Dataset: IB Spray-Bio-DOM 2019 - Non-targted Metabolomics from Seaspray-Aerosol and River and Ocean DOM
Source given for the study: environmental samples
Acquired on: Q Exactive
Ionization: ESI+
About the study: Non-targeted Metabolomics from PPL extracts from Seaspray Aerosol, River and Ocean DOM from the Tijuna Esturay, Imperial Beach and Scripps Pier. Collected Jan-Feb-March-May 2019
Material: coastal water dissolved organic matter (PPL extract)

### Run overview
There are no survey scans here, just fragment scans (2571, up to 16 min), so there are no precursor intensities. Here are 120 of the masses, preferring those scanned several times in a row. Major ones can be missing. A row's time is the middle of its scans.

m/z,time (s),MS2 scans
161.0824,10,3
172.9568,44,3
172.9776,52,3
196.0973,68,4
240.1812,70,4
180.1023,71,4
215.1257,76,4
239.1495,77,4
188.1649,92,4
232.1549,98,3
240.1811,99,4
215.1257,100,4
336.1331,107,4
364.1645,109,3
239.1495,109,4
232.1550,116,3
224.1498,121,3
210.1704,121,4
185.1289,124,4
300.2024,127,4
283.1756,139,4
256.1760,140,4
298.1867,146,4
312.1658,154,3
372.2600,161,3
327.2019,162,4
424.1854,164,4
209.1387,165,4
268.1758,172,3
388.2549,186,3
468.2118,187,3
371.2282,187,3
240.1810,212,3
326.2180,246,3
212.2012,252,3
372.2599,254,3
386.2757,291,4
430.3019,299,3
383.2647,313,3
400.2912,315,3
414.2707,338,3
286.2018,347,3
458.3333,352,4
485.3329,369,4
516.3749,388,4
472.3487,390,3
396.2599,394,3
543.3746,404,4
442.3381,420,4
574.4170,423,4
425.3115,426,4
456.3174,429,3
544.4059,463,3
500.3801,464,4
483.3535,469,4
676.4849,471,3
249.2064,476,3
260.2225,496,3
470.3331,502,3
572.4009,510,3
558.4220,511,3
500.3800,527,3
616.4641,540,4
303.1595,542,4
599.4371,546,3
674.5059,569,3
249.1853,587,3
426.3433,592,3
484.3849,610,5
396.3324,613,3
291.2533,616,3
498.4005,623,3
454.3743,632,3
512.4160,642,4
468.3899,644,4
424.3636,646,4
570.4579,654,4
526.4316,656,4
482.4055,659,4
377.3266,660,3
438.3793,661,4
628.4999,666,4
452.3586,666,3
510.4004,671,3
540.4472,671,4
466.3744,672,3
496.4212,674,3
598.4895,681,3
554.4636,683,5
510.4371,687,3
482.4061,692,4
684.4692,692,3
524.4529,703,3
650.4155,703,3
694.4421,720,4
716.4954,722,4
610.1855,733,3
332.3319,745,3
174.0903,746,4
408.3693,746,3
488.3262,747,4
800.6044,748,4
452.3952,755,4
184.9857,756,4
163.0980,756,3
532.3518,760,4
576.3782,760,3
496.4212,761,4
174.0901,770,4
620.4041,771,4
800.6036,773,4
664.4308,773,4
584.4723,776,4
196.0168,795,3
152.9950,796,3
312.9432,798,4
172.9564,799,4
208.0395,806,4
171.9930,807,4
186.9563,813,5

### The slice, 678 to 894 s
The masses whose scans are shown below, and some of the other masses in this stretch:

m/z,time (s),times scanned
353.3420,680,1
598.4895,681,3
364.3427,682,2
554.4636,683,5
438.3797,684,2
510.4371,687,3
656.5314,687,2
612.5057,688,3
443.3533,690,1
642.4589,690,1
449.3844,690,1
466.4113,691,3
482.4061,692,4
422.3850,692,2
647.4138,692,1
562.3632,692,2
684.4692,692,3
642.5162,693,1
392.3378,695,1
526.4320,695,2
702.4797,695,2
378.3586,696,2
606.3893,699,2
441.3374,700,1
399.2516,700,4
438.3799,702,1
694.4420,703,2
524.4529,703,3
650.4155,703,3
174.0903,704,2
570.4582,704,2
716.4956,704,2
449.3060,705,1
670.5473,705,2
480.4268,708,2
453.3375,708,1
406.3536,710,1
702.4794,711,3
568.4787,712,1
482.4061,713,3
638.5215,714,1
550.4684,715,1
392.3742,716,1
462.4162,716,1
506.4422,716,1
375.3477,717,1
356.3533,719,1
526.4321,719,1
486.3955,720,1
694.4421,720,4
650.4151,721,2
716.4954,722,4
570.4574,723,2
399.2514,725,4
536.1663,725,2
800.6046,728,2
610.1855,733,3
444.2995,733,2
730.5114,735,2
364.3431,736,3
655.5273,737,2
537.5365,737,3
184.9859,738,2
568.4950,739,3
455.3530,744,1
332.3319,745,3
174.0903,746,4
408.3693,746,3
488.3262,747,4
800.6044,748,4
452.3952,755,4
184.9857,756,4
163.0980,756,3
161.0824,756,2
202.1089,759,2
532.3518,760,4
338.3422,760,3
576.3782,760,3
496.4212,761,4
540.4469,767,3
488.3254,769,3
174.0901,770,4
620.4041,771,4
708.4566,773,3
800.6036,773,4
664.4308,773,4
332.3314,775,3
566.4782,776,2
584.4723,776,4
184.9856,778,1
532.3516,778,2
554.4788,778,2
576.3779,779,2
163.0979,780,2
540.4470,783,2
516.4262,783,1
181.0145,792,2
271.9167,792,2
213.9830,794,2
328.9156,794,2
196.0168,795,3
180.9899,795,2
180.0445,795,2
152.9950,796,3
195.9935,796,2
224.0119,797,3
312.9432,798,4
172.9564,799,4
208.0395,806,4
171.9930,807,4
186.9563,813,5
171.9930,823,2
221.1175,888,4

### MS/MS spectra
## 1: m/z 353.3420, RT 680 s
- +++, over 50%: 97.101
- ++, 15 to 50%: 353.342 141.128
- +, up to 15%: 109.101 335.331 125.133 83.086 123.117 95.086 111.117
Ion formula C23H45O2+; adduct and structure open. Confidence 0.99.
Peak assignments:
  83.086: C6H11+
  95.086: C7H11+
  97.101: C7H13+
  109.101: C8H13+
  111.117: C8H15+
  123.117: C9H15+
  125.133: C9H17+
  141.128: C9H17O+
  335.331: C23H43O+ (H2O lost)
  353.342: C23H45O2+ (precursor)

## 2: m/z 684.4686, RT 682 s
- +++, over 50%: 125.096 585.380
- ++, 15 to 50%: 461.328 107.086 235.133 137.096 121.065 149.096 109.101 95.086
C37H66NO10+; most likely C37H62O10 as [M+NH4]+. No structure assigned. Confidence 0.98.
Peak assignments:
  95.086: C7H11+
  107.086: C8H11+
  109.101: C8H13+
  121.065: C8H9O+
  125.096: C8H13O+
  137.096: C9H13O+
  149.096: C10H13O+
  235.133: C14H19O3+
  461.328: C28H45O5+
  585.380: C35H53O7+

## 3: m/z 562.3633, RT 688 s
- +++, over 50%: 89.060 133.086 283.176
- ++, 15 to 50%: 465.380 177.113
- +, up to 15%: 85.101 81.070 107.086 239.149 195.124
C25H56NO10S+; most likely C25H52O10S as [M+NH4]+. No structure assigned. Confidence 0.89.
Peak assignments:
  81.070: C6H9+
  85.101: C6H13+
  89.060: C4H9O2+
  107.086: C8H11+
  177.113: C8H17O4+
  195.124: C8H19O5+
  239.149: C10H23O6+
  283.176: C12H27O7+
  465.380: C25H53O7+ (H3NO3S lost)
Chance of each structure for C25H52O10S [M+NH4]+:
  CCCCCCCCCCCCCOCCOCCOCCOCCOCCOCCOS(=O)(=O)O 0.47
  other 0.53

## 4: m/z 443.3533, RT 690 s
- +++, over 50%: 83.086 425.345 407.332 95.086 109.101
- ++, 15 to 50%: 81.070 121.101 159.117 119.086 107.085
Ion formula C29H47O3+; adduct and structure open. Confidence 0.99. Class: Steroids and steroid derivatives.
Peak assignments:
  81.070: C6H9+
  83.086: C6H11+
  95.086: C7H11+
  107.085: C8H11+
  109.101: C8H13+
  119.086: C9H11+
  121.101: C9H13+
  159.117: C12H15+
  407.332: C29H43O+ (2 H2O lost)
Chance of each structure for C29H46O3 [M+H]+:
  7-dehydroporiferasterol peroxide, CCC(C=CC(C)C1CCC2C1(C)CCC1C23C=CC2(CC(O)CCC12C)OO3)C(C)C 0.10
  other 0.90

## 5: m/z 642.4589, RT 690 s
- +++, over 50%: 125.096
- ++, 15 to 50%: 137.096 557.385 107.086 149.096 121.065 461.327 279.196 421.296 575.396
C35H64NO9+; most likely C35H60O9 as [M+NH4]+. No structure assigned. Confidence 0.99.
Peak assignments:
  107.086: C8H11+
  121.065: C8H9O+
  125.096: C8H13O+
  137.096: C9H13O+
  149.096: C10H13O+
  279.196: C17H27O3+
  421.296: C25H41O5+
  557.385: C34H53O6+
  575.396: C34H55O7+

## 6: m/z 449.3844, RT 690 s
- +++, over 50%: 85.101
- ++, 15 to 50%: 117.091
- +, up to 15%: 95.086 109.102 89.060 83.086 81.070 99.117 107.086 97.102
C25H53O6+; most likely C25H52O6 as [M+H]+. No structure assigned. Confidence 0.92. Class: Organooxygen compounds.
Peak assignments:
  81.070: C6H9+
  83.086: C6H11+
  85.101: C6H13+
  95.086: C7H11+
  97.102: C7H13+
  99.117: C7H15+
  107.086: C8H11+
  109.102: C8H13+
  117.091: C6H13O2+
Chance of each structure for C25H52O6 [M+H]+:
  CCCCCCCCCCOCC(C)OCC(C)OCC(C)OCC(C)OCC(C)O (in silico) 0.10
  CCCCCCCCCCOC(C)COC(C)COC(C)COC(C)COC(C)CO 0.09
  CC(C)CCCC(C)CCCC(C)CCOCCOCCOCCOCCOCCO 0.03
  other 0.78

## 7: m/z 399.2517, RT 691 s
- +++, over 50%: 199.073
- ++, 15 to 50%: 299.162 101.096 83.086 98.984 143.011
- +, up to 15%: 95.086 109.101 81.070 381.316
Level 3: C18H39O7P | [M+H]+ | Tri(butoxyethyl)phosphate or isomer | CCCCOCCOP(=O)(OCCOCCCC)OCCOCCCC.
Peak assignments:
  83.086: C6H11+
  98.984: H4O4P+
  101.096: C6H13O+
  143.011: C2H8O5P+
  199.073: C6H16O5P+
  299.162: C12H28O6P+

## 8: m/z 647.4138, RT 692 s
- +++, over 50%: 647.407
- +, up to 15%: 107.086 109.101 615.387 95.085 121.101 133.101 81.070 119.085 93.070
Elutes with scan 5, and together they fit one molecule, C35H60O9, as [M+NH4]+ there and [M+Na]+ here. Without that clue: Neutral losses: CH4O to 615.387. By mass alone: 109.101 C8H13+, 107.086 C8H11+, 95.085 C7H11+, 81.070 C6H9+.

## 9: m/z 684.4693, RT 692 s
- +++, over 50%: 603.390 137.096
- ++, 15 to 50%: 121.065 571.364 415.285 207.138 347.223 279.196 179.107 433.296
C37H66NO10+; most likely C37H62O10 as [M+NH4]+. No structure assigned. Confidence 0.98.
Peak assignments:
  121.065: C8H9O+
  137.096: C9H13O+
  179.107: C11H15O2+
  207.138: C13H19O2+
  279.196: C17H27O3+
  347.223: C21H31O4+
  433.296: C26H41O5+
  571.364: C34H51O7+
  603.390: C35H55O8+

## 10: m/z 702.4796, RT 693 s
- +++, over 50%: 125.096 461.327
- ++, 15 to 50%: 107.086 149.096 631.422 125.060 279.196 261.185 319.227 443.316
C37H68NO11+; most likely C37H64O11 as [M+NH4]+. No structure assigned. Confidence 0.97.
Peak assignments:
  107.086: C8H11+
  125.060: C7H9O2+
  125.096: C8H13O+
  149.096: C10H13O+
  261.185: C17H25O2+
  279.196: C17H27O3+
  319.227: C20H31O3+
  631.422: C37H59O8+
Chance of each structure for C37H64O11 [M+NH4]+:
  CCC1(C2OC(C3OC(O)(CO)C(C)CC3C)CC2C)CCC(C2(C)CCC3(CC(O)C(C)C(C(C)C(OC)C(C)C(=O)OC)O3)O2)O1 0.12
  CCC1(C2OC(C3OC(CO)(OC)C(C)CC3C)CC2C)CCC(C2(C)CCC3(CC(O)C(C)C(C(C)C(OC)C(C)C(=O)O)O3)O2)O1 0.04
  CCC1(C2CCC(CC)(C3OC(C4OC(O)(CO)C(C)CC4C)CC3C)O2)CCC2(CC(O)C(C)C(C(C)C(OC)C(C)C(=O)O)O2)O1 0.03
  other 0.81

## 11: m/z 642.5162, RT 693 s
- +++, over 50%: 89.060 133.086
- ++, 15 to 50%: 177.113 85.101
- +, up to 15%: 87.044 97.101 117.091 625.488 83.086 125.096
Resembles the [M+NH4]+ spectrum of Polidocanol (CCCCCCCCCCCCOCCOCCOCCOCCOCCOCCOCCOCCOCCO, m/z 600.4681); the precursor differs by +C3H6. Likely C33H68O10, observed as [M+NH4]+. Reads as C3H6 more (longer chain). Treat the relationship as a lead only.
Peak assignments:
  83.086: C6H11+
  85.101: C6H13+
  87.044: C4H7O2+
  89.060: C4H9O2+
  97.101: C7H13+
  117.091: C6H13O2+
  177.113: C8H17O4+
  625.488: C33H69O10+ (NH3 lost)

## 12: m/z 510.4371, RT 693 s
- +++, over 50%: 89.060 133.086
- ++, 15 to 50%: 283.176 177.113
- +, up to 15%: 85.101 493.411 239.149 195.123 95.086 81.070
C27H60NO7+; most likely C27H56O7 as [M+NH4]+. No structure assigned. Confidence 0.96. Class: Organooxygen compounds.
Peak assignments:
  85.101: C6H13+
  239.149: C10H23O6+
  283.176: C12H27O7+
  493.411: C27H57O7+ (NH3 lost)
Chance of each structure for C27H56O7 [M+NH4]+:
  CCCCCCCCCCCCCCCOCCOCCOCCOCCOCCOCCO 0.50
  other 0.50

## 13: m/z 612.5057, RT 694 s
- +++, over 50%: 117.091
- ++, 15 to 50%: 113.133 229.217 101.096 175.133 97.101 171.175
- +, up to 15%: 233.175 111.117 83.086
C32H70NO9+; most likely C32H66O9 as [M+NH4]+. No structure assigned. Confidence 0.94.
Peak assignments:
  83.086: C6H11+
  97.101: C7H13+
  101.096: C6H13O+
  111.117: C8H15+
  113.133: C8H17+
  117.091: C6H13O2+
  171.175: C11H23O+
  175.133: C9H19O3+
  229.217: C14H29O2+
  233.175: C12H25O4+
Chance of each structure for C32H66O9 [M+NH4]+:
  CCCCCCCCOCC(C)OCC(C)OCC(C)OCC(C)OCC(C)OCC(C)OCC(C)OCC(C)O (in silico) 0.14
  other 0.86

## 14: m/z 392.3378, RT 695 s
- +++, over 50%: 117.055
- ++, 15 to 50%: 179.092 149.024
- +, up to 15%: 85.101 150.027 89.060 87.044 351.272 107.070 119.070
C21H46NO5+; most likely C21H42O5 as [M+NH4]+. No structure assigned. Confidence 0.86.
Peak assignments:
  85.101: C6H13+
  87.044: C4H7O2+
  107.070: C4H11O3+
  117.055: C5H9O3+
  119.070: C5H11O3+
  179.092: C7H15O5+
Chance of each structure for C21H42O5 [M+NH4]+:
  CCCCCCCCCCCCCCOCCOCCOCC(=O)OC (in silico) 0.17
  other 0.83

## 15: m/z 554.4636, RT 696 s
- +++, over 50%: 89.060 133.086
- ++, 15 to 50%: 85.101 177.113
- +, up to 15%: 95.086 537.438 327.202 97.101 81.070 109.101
C29H64NO8+; most likely C29H60O8 as [M+NH4]+. No structure assigned. Confidence 0.95.
Peak assignments:
  81.070: C6H9+
  85.101: C6H13+
  95.086: C7H11+
  97.101: C7H13+
  109.101: C8H13+
  327.202: C14H31O8+
  537.438: C29H61O8+ (NH3 lost)
Chance of each structure for C29H60O8 [M+NH4]+:
  CCCCCCCCCCCCCCCOCCOCCOCCOCCOCCOCCOCCO 0.48
  other 0.52

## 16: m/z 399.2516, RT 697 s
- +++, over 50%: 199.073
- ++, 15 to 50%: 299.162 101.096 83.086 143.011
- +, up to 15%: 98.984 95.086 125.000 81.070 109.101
[M+H]+ of C18H39O7P. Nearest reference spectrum Tri(butoxyethyl)phosphate, CCCCOCCOP(=O)(OCCOCCCC)OCCOCCCC; the fit is partial, so an isomer is as likely.
Peak assignments:
  83.086: C6H11+
  98.984: H4O4P+
  101.096: C6H13O+
  125.000: C2H6O4P+
  143.011: C2H8O5P+
  199.073: C6H16O5P+
  299.162: C12H28O6P+

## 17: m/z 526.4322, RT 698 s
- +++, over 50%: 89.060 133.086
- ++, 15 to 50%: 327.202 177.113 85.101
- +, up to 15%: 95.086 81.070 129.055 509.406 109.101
C27H60NO8+; most likely C27H56O8 as [M+NH4]+. No structure assigned. Confidence 0.94. Class: Organooxygen compounds.
Peak assignments:
  81.070: C6H9+
  85.101: C6H13+
  95.086: C7H11+
  109.101: C8H13+
  129.055: C6H9O3+
  327.202: C14H31O8+
  509.406: C27H57O8+ (NH3 lost)
Chance of each structure for C27H56O8 [M+NH4]+:
  CCCCCCCCCCCCCOCCOCCOCCOCCOCCOCCOCCO 0.19
  CCCCCCCCCCCC(C)OCCOCCOCCOCCOCCOCCOCCO (in silico) 0.10
  other 0.71

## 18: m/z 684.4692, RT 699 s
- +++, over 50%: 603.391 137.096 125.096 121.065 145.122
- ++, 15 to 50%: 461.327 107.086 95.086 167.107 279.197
C37H66NO10+; most likely C37H62O10 as [M+NH4]+. No structure assigned. Confidence 0.93.
Peak assignments:
  95.086: C7H11+
  107.086: C8H11+
  121.065: C8H9O+
  125.096: C8H13O+
  137.096: C9H13O+
  145.122: C8H17O2+
  167.107: C10H15O2+
  279.197: C17H27O3+
  461.327: C28H45O5+
  603.391: C35H55O8+

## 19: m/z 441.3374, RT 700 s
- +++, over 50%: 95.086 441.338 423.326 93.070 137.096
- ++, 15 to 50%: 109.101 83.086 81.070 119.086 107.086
C29H45O3+; most likely C29H44O3 as [M+H]+. No structure assigned. Confidence 0.84.
Peak assignments:
  81.070: C6H9+
  83.086: C6H11+
  93.070: C7H9+
  95.086: C7H11+
  107.086: C8H11+
  109.101: C8H13+
  119.086: C9H11+
  137.096: C9H13O+
  423.326: C29H43O2+ (H2O lost)
  441.338: C29H45O3+ (precursor)
Chance of each structure for C29H44O3 [M+H]+:
  C=C(CCC(C)C1CCC2C3=C(C(=O)C(O)C21C)C1(C)CCCC(C)C1CC3=O)C(C)C 0.07
  Antcamphorol J, C=C(CCC(C)C1CCC2C3=C(C(=O)CC21C)C1(C)CCC(=O)C(C)C1CC3O)C(C)C 0.03
  other 0.90

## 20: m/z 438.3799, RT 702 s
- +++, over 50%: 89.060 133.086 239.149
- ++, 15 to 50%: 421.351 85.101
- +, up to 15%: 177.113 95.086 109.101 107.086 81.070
C23H52NO6+; most likely C23H48O6 as [M+NH4]+. No structure assigned. Confidence 0.94. Class: Organooxygen compounds.
Peak assignments:
  81.070: C6H9+
  85.101: C6H13+
  95.086: C7H11+
  107.086: C8H11+
  109.101: C8H13+
  239.149: C10H23O6+

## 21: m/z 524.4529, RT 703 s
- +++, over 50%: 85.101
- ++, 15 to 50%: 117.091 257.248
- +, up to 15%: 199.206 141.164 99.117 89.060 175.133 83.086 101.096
C28H62NO7+; most likely C28H58O7 as [M+NH4]+. No structure assigned. Confidence 0.97. Class: Organooxygen compounds.
Peak assignments:
  83.086: C6H11+
  85.101: C6H13+
  99.117: C7H15+
  101.096: C6H13O+
  117.091: C6H13O2+
  141.164: C10H21+
  175.133: C9H19O3+
  199.206: C13H27O+
  257.248: C16H33O2+
Chance of each structure for C28H58O7 [M+NH4]+:
  CCCCCCCCCCOCC(C)OCC(C)OCC(C)OCC(C)OCC(C)OCC(C)O (in silico) 0.22
  other 0.78

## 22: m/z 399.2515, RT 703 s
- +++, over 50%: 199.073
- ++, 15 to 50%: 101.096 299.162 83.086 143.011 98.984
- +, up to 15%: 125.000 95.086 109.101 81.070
Formula C18H39O7P, ion [M+H]+. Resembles Tri(butoxyethyl)phosphate (CCCCOCCOP(=O)(OCCOCCCC)OCCOCCCC) but not peak for peak; possibly an isomer.
Peak assignments:
  83.086: C6H11+
  98.984: H4O4P+
  101.096: C6H13O+
  125.000: C2H6O4P+
  143.011: C2H8O5P+
  199.073: C6H16O5P+
  299.162: C12H28O6P+

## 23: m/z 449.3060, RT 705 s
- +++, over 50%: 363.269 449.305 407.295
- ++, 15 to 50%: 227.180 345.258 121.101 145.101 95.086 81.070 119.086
Best ion formula, uncertain: C30H41O3+. Confidence 0.79.
Peak assignments:
  81.070: C6H9+
  95.086: C7H11+
  119.086: C9H11+
  121.101: C9H13+
  145.101: C11H13+
  227.180: C17H23+
  345.258: C26H33+
  363.269: C26H35O+ (C4H6O2 lost)
  407.295: C28H39O2+ (C2H2O lost)
  449.305: C30H41O3+ (precursor)

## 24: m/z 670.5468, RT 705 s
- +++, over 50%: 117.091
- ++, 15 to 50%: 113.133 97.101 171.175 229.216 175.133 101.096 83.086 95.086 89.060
C35H76NO10+; most likely C35H72O10 as [M+NH4]+. No structure assigned. Confidence 0.94.
Peak assignments:
  83.086: C6H11+
  95.086: C7H11+
  97.101: C7H13+
  101.096: C6H13O+
  113.133: C8H17+
  117.091: C6H13O2+
  171.175: C11H23O+
  175.133: C9H19O3+
  229.216: C14H29O2+
Chance of each structure for C35H72O10 [M+NH4]+:
  CCCCCCCCOCC(C)OCC(C)OCC(C)OCC(C)OCC(C)OCC(C)OCC(C)OCC(C)OCC(C)O (in silico) 0.13
  other 0.87

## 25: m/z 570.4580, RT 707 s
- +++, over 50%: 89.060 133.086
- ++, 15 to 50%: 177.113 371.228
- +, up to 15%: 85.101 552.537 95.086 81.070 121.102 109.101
C29H64NO9+; most likely C29H60O9 as [M+NH4]+. No structure assigned. Confidence 0.94. Class: Organooxygen compounds.
Peak assignments:
  81.070: C6H9+
  85.101: C6H13+
  89.060: C4H9O2+
  95.086: C7H11+
  109.101: C8H13+
  121.102: C9H13+
  177.113: C8H17O4+
  371.228: C16H35O9+

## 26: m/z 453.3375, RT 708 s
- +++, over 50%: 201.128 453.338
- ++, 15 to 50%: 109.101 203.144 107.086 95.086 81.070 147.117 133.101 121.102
Ion formula C30H45O3+; adduct and structure open. Confidence 1.00.
Peak assignments:
  81.070: C6H9+
  95.086: C7H11+
  107.086: C8H11+
  109.101: C8H13+
  121.102: C9H13+
  147.117: C11H15+
  201.128: C14H17O+
  203.144: C14H19O+
  453.338: C30H45O3+ (precursor)

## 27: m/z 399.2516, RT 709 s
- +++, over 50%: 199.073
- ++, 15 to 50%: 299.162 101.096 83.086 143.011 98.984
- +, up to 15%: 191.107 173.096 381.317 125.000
Level 3: C18H39O7P | [M+H]+ | Tri(butoxyethyl)phosphate or isomer | CCCCOCCOP(=O)(OCCOCCCC)OCCOCCCC.
Peak assignments:
  83.086: C6H11+
  98.984: H4O4P+
  101.096: C6H13O+
  125.000: C2H6O4P+
  143.011: C2H8O5P+
  199.073: C6H16O5P+
  299.162: C12H28O6P+

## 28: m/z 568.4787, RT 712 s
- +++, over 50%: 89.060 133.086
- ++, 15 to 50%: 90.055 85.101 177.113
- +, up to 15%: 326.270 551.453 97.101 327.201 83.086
Ion formula C30H66NO8+; adduct and structure open. Confidence 1.00.
Peak assignments:
  83.086: C6H11+
  85.101: C6H13+
  97.101: C7H13+
  327.201: C14H31O8+
  551.453: C30H63O8+ (NH3 lost)

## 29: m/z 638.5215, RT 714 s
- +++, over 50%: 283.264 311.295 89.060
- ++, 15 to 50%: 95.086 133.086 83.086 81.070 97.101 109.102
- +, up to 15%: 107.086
Best ion formula, uncertain: C34H72NO9+. This ion alone may not settle the call. Confidence 0.77.
Peak assignments:
  81.070: C6H9+
  83.086: C6H11+
  95.086: C7H11+
  97.101: C7H13+
  107.086: C8H11+
  109.102: C8H13+
  283.264: C18H35O2+
  311.295: C20H39O2+

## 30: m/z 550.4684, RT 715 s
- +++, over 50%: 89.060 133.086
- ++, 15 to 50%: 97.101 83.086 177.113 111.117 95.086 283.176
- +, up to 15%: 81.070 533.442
Tentatively CCCCCCCCC=CCCCCCCCCOCCOCCOCCOCCOCCOCCO or a related isomer (C30H60O7, [M+NH4]+). Confidence 0.56.
Peak assignments:
  81.070: C6H9+
  83.086: C6H11+
  95.086: C7H11+
  97.101: C7H13+
  111.117: C8H15+
  283.176: C12H27O7+
  533.442: C30H61O7+ (NH3 lost)

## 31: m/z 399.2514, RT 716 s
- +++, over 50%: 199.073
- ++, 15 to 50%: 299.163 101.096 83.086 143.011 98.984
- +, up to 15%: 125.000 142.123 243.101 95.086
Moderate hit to Tri(butoxyethyl)phosphate, CCCCOCCOP(=O)(OCCOCCCC)OCCOCCCC; C18H39O7P as [M+H]+. The formula is firmer than the structure.
Peak assignments:
  83.086: C6H11+
  98.984: H4O4P+
  101.096: C6H13O+
  125.000: C2H6O4P+
  143.011: C2H8O5P+
  199.073: C6H16O5P+
  299.163: C12H28O6P+

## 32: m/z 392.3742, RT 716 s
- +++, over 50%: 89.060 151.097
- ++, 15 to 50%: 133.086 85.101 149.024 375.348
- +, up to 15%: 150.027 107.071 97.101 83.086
Likely 2-[2-(2-hexadecoxyethoxy)ethoxy]ethanol, CCCCCCCCCCCCCCCCOCCOCCOCCO or a close isomer (C22H46O4, [M+NH4]+). Confidence 0.71.
Peak assignments:
  85.101: C6H13+
  97.101: C7H13+
  107.071: C4H11O3+
  151.097: C6H15O4+
  375.348: C22H47O4+ (NH3 lost)

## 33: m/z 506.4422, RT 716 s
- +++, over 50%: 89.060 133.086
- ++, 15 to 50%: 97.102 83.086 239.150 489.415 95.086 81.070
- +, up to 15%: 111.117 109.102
C28H60NO6+; most likely C28H56O6 as [M+NH4]+. No structure assigned. Confidence 0.96. Class: Organooxygen compounds.
Peak assignments:
  81.070: C6H9+
  83.086: C6H11+
  95.086: C7H11+
  97.102: C7H13+
  109.102: C8H13+
  111.117: C8H15+
  239.150: C10H23O6+
  489.415: C28H57O6+ (NH3 lost)
Chance of each structure for C28H56O6 [M+NH4]+:
  CCCCCCCCC=CCCCCCCCCOCCOCCOCCOCCOCCO 0.49
  other 0.51

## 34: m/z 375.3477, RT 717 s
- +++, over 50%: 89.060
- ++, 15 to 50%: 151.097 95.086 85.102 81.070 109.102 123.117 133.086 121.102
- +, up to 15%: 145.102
Elutes with scan 32, and the two masses fit one molecule, C22H46O4, as [M+NH4]+ there and [M+H]+ here. That would make the ion C22H47O4+.
Peak assignments:
  81.070: C6H9+
  85.102: C6H13+
  95.086: C7H11+
  109.102: C8H13+
  121.102: C9H13+
  123.117: C9H15+
  151.097: C6H15O4+
Chance of each structure for C22H46O4 [M+H]+:
  2-[2-(2-hexadecoxyethoxy)ethoxy]ethanol, CCCCCCCCCCCCCCCCOCCOCCOCCO 0.46
  other 0.54

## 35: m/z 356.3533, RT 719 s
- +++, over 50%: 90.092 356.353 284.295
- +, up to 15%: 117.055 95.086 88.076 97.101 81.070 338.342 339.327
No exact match. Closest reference: a known compound, CCCCCCCCCCCCCCCCC(=O)OCC(C)(C)N ([M+H]+ 342.3367), shifted by +14.0157 (+CH2). So [M+H]+ of C22H45NO2. Suggests one more CH2 (methylated form or homolog). Treat the relationship as a lead only.
Peak assignments:
  81.070: C6H9+
  88.076: C4H10NO+
  90.092: C4H12NO+
  95.086: C7H11+
  97.101: C7H13+
  284.295: C18H38NO+ (C4H8O lost)
  338.342: C22H44NO+ (H2O lost)
  339.327: C22H43O2+ (NH3 lost)
  356.353: C22H46NO2+ (precursor)

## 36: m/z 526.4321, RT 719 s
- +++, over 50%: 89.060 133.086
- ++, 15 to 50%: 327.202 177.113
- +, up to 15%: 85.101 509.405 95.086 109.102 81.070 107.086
C27H60NO8+; most likely C27H56O8 as [M+NH4]+. No structure assigned. Confidence 0.93. Class: Organooxygen compounds.
Peak assignments:
  81.070: C6H9+
  85.101: C6H13+
  95.086: C7H11+
  107.086: C8H11+
  109.102: C8H13+
  327.202: C14H31O8+
  509.405: C27H57O8+ (NH3 lost)
Chance of each structure for C27H56O8 [M+NH4]+:
  CCCCCCCCCCCCCOCCOCCOCCOCCOCCOCCOCCO 0.19
  CCCCCCCCCCCC(C)OCCOCCOCCOCCOCCOCCOCCO (in silico) 0.10
  other 0.71

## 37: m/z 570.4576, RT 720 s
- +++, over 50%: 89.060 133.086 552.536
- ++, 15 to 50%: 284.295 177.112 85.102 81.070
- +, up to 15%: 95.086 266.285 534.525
C29H64NO9+; most likely C29H60O9 as [M+NH4]+. No structure assigned. Confidence 0.97. Class: Organooxygen compounds.
Peak assignments:
  81.070: C6H9+
  85.102: C6H13+
  89.060: C4H9O2+
  95.086: C7H11+
  177.112: C8H17O4+
  266.285: C18H36N+
  284.295: C18H38NO+
Chance of each structure for C29H60O9 [M+NH4]+:
  CCCCCCCCCCCCCOCCOCCOCCOCCOCCOCCOCCOCCO 0.18
  CC(C)CCCCCCCCCCOCCOCCOCCOCCOCCOCCOCCOCCO 0.06
  other 0.76

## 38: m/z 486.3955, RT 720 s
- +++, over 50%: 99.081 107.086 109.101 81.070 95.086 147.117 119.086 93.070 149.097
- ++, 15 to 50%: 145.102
C31H52NO3+; most likely C31H48O3 as [M+NH4]+. No structure assigned. Confidence 0.89.
Peak assignments:
  81.070: C6H9+
  93.070: C7H9+
  95.086: C7H11+
  99.081: C6H11O+
  107.086: C8H11+
  109.101: C8H13+
  119.086: C9H11+
  145.102: C11H13+
  147.117: C11H15+
  149.097: C10H13O+

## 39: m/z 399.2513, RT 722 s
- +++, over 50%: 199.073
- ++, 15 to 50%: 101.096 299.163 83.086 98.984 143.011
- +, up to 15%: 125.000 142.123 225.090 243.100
[M+H]+, C18H39O7P, CCCCOCCOP(=O)(OCCOCCCC)OCCOCCCC, Tri(butoxyethyl)phosphate [level 2].
Peak assignments:
  83.086: C6H11+
  98.984: H4O4P+
  101.096: C6H13O+ (*CCOCCCC)
  125.000: C2H6O4P+
  143.011: C2H8O5P+
  199.073: C6H16O5P+
  243.100: C8H20O6P+
  299.163: C12H28O6P+ (*OP(=O)(OCCOCCCC)OCCOCCCC)

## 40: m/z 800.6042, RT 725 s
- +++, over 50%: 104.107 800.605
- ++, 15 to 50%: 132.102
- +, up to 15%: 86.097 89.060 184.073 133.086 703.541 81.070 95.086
Ion formula C48H82NO8+; adduct and structure open. Confidence 1.00. Class: Glycerolipids.
Peak assignments:
  86.097: C5H12N+
  104.107: C5H14NO+
  132.102: C6H14NO2+
  800.605: C48H82NO8+ (precursor)

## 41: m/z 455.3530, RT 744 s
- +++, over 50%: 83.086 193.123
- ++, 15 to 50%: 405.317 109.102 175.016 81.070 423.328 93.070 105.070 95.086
Ion formula C30H47O3+; adduct and structure open. Confidence 1.00.
Peak assignments:
  81.070: C6H9+
  83.086: C6H11+
  93.070: C7H9+
  95.086: C7H11+
  105.070: C8H9+
  109.102: C8H13+
  193.123: C12H17O2+
  405.317: C29H41O+
  423.328: C29H43O2+ (CH4O lost)

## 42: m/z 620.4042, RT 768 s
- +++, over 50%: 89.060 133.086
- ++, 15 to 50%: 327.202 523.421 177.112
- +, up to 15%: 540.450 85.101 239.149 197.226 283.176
Likely CCCCCCCCCCCCCCOCCOCCOCCOCCOCCOCCOCCOS(=O)(=O)O or a close isomer (C28H58O11S, [M+NH4]+). Confidence 0.71.
Peak assignments:
  85.101: C6H13+
  89.060: C4H9O2+
  177.112: C8H17O4+
  197.226: C14H29+
  239.149: C10H23O6+
  327.202: C14H31O8+
  523.421: C28H59O8+ (H3NO3S lost)

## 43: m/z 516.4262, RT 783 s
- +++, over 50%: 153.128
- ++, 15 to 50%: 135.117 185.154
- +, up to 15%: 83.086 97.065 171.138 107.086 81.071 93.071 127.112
C29H58NO6+; most likely C29H54O6 as [M+NH4]+. No structure assigned. Confidence 0.99.
Peak assignments:
  81.071: C6H9+
  83.086: C6H11+
  93.071: C7H9+
  97.065: C6H9O+
  107.086: C8H11+
  127.112: C8H15O+
  135.117: C10H15+
  153.128: C10H17O+
  171.138: C10H19O2+
  185.154: C11H21O2+

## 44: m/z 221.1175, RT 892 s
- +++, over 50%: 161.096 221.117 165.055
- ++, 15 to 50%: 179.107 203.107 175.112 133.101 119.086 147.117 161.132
Ion formula C13H17O3+; adduct and structure open. A better scan would help confirm this. Confidence 0.98.
Peak assignments:
  119.086: C9H11+
  147.117: C11H15+ (C2H2O3 lost)
  161.096: C11H13O+ (C2H4O2 lost)
  165.055: C9H9O3+ (C4H8 lost)
  175.112: C12H15O+ (CH2O2 lost)
  179.107: C11H15O2+ (C2H2O lost)
  203.107: C13H15O2+ (H2O lost)
  221.117: C13H17O3+ (precursor)

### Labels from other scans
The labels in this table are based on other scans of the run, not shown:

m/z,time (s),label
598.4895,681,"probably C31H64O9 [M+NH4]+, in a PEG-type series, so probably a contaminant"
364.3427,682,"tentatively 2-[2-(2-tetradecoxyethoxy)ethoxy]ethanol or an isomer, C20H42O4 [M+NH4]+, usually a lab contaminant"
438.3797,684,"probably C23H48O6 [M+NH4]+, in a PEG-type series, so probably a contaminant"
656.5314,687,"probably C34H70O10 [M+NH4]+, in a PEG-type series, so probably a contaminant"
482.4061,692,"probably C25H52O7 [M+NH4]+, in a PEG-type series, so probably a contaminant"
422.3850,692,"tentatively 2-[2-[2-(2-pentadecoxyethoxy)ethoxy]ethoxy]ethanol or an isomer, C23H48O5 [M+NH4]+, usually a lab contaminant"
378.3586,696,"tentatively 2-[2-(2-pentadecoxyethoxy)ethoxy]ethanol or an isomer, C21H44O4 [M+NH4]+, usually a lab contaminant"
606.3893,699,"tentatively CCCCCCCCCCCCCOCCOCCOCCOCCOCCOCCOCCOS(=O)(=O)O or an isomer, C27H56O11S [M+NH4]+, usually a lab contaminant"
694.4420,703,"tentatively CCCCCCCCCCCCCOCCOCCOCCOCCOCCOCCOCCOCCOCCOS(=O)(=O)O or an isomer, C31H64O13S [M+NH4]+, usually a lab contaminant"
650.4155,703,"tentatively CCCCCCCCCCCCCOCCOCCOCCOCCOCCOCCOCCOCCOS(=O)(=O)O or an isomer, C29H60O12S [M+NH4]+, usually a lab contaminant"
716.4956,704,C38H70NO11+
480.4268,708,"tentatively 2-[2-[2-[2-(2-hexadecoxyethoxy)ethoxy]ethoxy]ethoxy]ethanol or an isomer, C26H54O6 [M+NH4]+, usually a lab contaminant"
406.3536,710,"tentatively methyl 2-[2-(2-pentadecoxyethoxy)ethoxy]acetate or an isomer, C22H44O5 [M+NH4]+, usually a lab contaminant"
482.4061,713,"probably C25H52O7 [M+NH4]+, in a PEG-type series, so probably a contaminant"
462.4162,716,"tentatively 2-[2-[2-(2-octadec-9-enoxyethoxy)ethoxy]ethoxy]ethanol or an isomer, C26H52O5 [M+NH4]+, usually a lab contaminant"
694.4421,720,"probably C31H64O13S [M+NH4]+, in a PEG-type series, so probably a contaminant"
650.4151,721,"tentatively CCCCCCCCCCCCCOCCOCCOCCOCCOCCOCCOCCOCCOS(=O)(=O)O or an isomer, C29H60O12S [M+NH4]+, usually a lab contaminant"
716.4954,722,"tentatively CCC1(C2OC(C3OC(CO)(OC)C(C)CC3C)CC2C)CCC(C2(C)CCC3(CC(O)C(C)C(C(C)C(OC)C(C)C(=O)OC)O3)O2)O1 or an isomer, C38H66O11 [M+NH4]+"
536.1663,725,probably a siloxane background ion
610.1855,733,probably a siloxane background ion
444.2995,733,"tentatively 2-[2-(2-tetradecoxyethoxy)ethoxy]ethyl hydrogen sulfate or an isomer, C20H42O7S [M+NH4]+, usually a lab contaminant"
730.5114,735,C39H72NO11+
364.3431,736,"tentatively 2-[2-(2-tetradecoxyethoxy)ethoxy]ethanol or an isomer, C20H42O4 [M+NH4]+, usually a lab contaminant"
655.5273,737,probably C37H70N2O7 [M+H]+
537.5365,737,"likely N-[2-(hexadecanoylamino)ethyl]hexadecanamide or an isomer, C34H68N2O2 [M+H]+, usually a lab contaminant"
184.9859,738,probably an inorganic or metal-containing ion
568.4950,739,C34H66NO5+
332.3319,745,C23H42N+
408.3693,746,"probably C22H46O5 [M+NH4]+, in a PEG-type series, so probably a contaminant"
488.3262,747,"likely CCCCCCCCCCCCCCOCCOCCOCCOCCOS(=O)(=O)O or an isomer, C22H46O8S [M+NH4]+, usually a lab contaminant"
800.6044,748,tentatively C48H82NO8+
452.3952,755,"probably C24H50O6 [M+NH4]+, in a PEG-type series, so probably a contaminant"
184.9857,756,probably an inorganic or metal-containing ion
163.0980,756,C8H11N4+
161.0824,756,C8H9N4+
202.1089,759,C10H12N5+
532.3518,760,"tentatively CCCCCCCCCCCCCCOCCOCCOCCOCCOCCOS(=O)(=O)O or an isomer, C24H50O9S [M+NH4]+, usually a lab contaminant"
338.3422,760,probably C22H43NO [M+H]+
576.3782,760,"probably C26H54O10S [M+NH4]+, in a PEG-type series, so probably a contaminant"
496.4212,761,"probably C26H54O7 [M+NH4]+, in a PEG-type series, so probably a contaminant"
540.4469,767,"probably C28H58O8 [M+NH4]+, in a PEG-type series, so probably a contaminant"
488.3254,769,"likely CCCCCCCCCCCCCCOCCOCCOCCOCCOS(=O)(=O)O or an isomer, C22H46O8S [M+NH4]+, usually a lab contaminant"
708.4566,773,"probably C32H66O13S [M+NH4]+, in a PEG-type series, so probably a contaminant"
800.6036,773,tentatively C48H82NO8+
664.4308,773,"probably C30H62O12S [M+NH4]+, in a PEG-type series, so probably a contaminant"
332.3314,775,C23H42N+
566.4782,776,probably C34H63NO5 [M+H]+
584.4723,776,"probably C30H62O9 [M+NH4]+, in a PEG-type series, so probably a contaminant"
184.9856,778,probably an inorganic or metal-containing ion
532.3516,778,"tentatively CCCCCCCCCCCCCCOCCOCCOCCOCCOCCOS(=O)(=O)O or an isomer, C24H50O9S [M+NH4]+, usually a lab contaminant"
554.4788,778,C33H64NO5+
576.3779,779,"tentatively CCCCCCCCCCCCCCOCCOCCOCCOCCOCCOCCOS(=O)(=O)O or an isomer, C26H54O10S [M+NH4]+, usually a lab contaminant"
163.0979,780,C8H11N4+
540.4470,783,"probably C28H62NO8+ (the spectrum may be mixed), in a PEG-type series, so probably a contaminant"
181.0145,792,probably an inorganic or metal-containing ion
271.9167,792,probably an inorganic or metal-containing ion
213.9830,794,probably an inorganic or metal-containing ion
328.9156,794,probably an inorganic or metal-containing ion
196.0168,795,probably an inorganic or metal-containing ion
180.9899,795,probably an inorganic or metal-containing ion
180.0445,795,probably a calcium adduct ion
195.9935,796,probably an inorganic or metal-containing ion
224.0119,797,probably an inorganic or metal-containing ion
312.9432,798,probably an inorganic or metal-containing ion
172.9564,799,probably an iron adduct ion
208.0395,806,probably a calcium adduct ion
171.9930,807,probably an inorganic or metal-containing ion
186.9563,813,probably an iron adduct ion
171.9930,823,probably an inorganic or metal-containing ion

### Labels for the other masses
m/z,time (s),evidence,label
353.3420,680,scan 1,C23H45O2+
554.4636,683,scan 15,"probably C29H60O8 [M+NH4]+, in a PEG-type series, so probably a contaminant"
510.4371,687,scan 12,"probably C27H56O7 [M+NH4]+, in a PEG-type series, so probably a contaminant"
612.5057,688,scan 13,"probably C32H66O9 [M+NH4]+, in a PEG-type series, so probably a contaminant"
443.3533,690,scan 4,C29H47O3+
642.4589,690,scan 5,probably C35H60O9 [M+NH4]+
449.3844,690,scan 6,probably C25H52O6 [M+H]+
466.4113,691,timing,probably [M+NH4]+ of the molecule that gives 449.3844 (C25H52O6)
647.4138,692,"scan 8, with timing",probably [M+Na]+ of the molecule that gives 642.4589 (C35H60O9)
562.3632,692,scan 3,"probably C25H52O10S [M+NH4]+, in a PEG-type series, so probably a contaminant"
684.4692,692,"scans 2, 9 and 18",probably C37H62O10 [M+NH4]+
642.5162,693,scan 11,"probably C33H68O10 [M+NH4]+, in a PEG-type series, so probably a contaminant"
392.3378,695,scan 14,"probably C21H42O5 [M+NH4]+, in a PEG-type series, so probably a contaminant"
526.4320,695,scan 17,"probably C27H56O8 [M+NH4]+, in a PEG-type series, so probably a contaminant"
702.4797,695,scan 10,probably C37H64O11 [M+NH4]+
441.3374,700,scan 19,probably C29H44O3 [M+H]+
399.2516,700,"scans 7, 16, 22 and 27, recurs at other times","tentatively Tri(butoxyethyl)phosphate or an isomer, C18H39O7P [M+H]+, usually a lab contaminant (perhaps background, or a peak's tail)"
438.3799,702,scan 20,"probably C23H48O6 [M+NH4]+, in a PEG-type series, so probably a contaminant"
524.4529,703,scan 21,"probably C28H58O7 [M+NH4]+, in a PEG-type series, so probably a contaminant"
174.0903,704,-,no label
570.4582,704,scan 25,"probably C29H60O9 [M+NH4]+, in a PEG-type series, so probably a contaminant"
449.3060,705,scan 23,tentatively C30H41O3+
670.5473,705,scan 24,probably C35H72O10 [M+NH4]+
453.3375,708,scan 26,C30H45O3+
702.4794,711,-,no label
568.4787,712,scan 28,"C30H66NO8+, in a PEG-type series, so probably a contaminant"
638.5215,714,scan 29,tentatively C34H72NO9+
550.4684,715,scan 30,"tentatively CCCCCCCCC=CCCCCCCCCOCCOCCOCCOCCOCCOCCO or an isomer, C30H60O7 [M+NH4]+, usually a lab contaminant"
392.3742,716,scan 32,"likely 2-[2-(2-hexadecoxyethoxy)ethoxy]ethanol or an isomer, C22H46O4 [M+NH4]+, usually a lab contaminant"
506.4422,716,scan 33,probably C28H56O6 [M+NH4]+
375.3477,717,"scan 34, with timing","probably [M+H]+ of the molecule that gives 392.3742 (likely 2-[2-(2-hexadecoxyethoxy)ethoxy]ethanol or an isomer), usually a lab contaminant"
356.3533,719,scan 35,probably C22H45NO2 [M+H]+
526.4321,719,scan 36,"probably C27H56O8 [M+NH4]+, in a PEG-type series, so probably a contaminant"
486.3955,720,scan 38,probably C31H48O3 [M+NH4]+
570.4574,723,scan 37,"probably C29H60O9 [M+NH4]+, in a PEG-type series, so probably a contaminant"
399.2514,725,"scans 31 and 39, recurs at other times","putatively Tri(butoxyethyl)phosphate, C18H39O7P [M+H]+, usually a lab contaminant (perhaps background, or a peak's tail)"
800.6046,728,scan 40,C48H82NO8+
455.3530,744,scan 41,C30H47O3+
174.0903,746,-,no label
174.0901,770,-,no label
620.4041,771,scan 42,"likely CCCCCCCCCCCCCCOCCOCCOCCOCCOCCOCCOCCOS(=O)(=O)O or an isomer, C28H58O11S [M+NH4]+, usually a lab contaminant"
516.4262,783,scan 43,probably C29H54O6 [M+NH4]+
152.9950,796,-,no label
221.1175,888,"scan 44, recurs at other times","probably C13H17O3+ (perhaps background, or a peak's tail)"

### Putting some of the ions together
- At 690 s, 2 masses probably come from one molecule, C35H60O9: 642.4589 [M+NH4]+ and 647.4138 [M+Na]+.
- At 690 s, 2 masses probably come from one molecule, C25H52O6: 449.3844 [M+H]+ and 466.4113 [M+NH4]+.
- At 716 s, 2 masses probably come from one molecule, likely 2-[2-(2-hexadecoxyethoxy)ethoxy]ethanol or an isomer (C22H46O4), usually a lab contaminant: 392.3742 [M+NH4]+ and 375.3477 [M+H]+.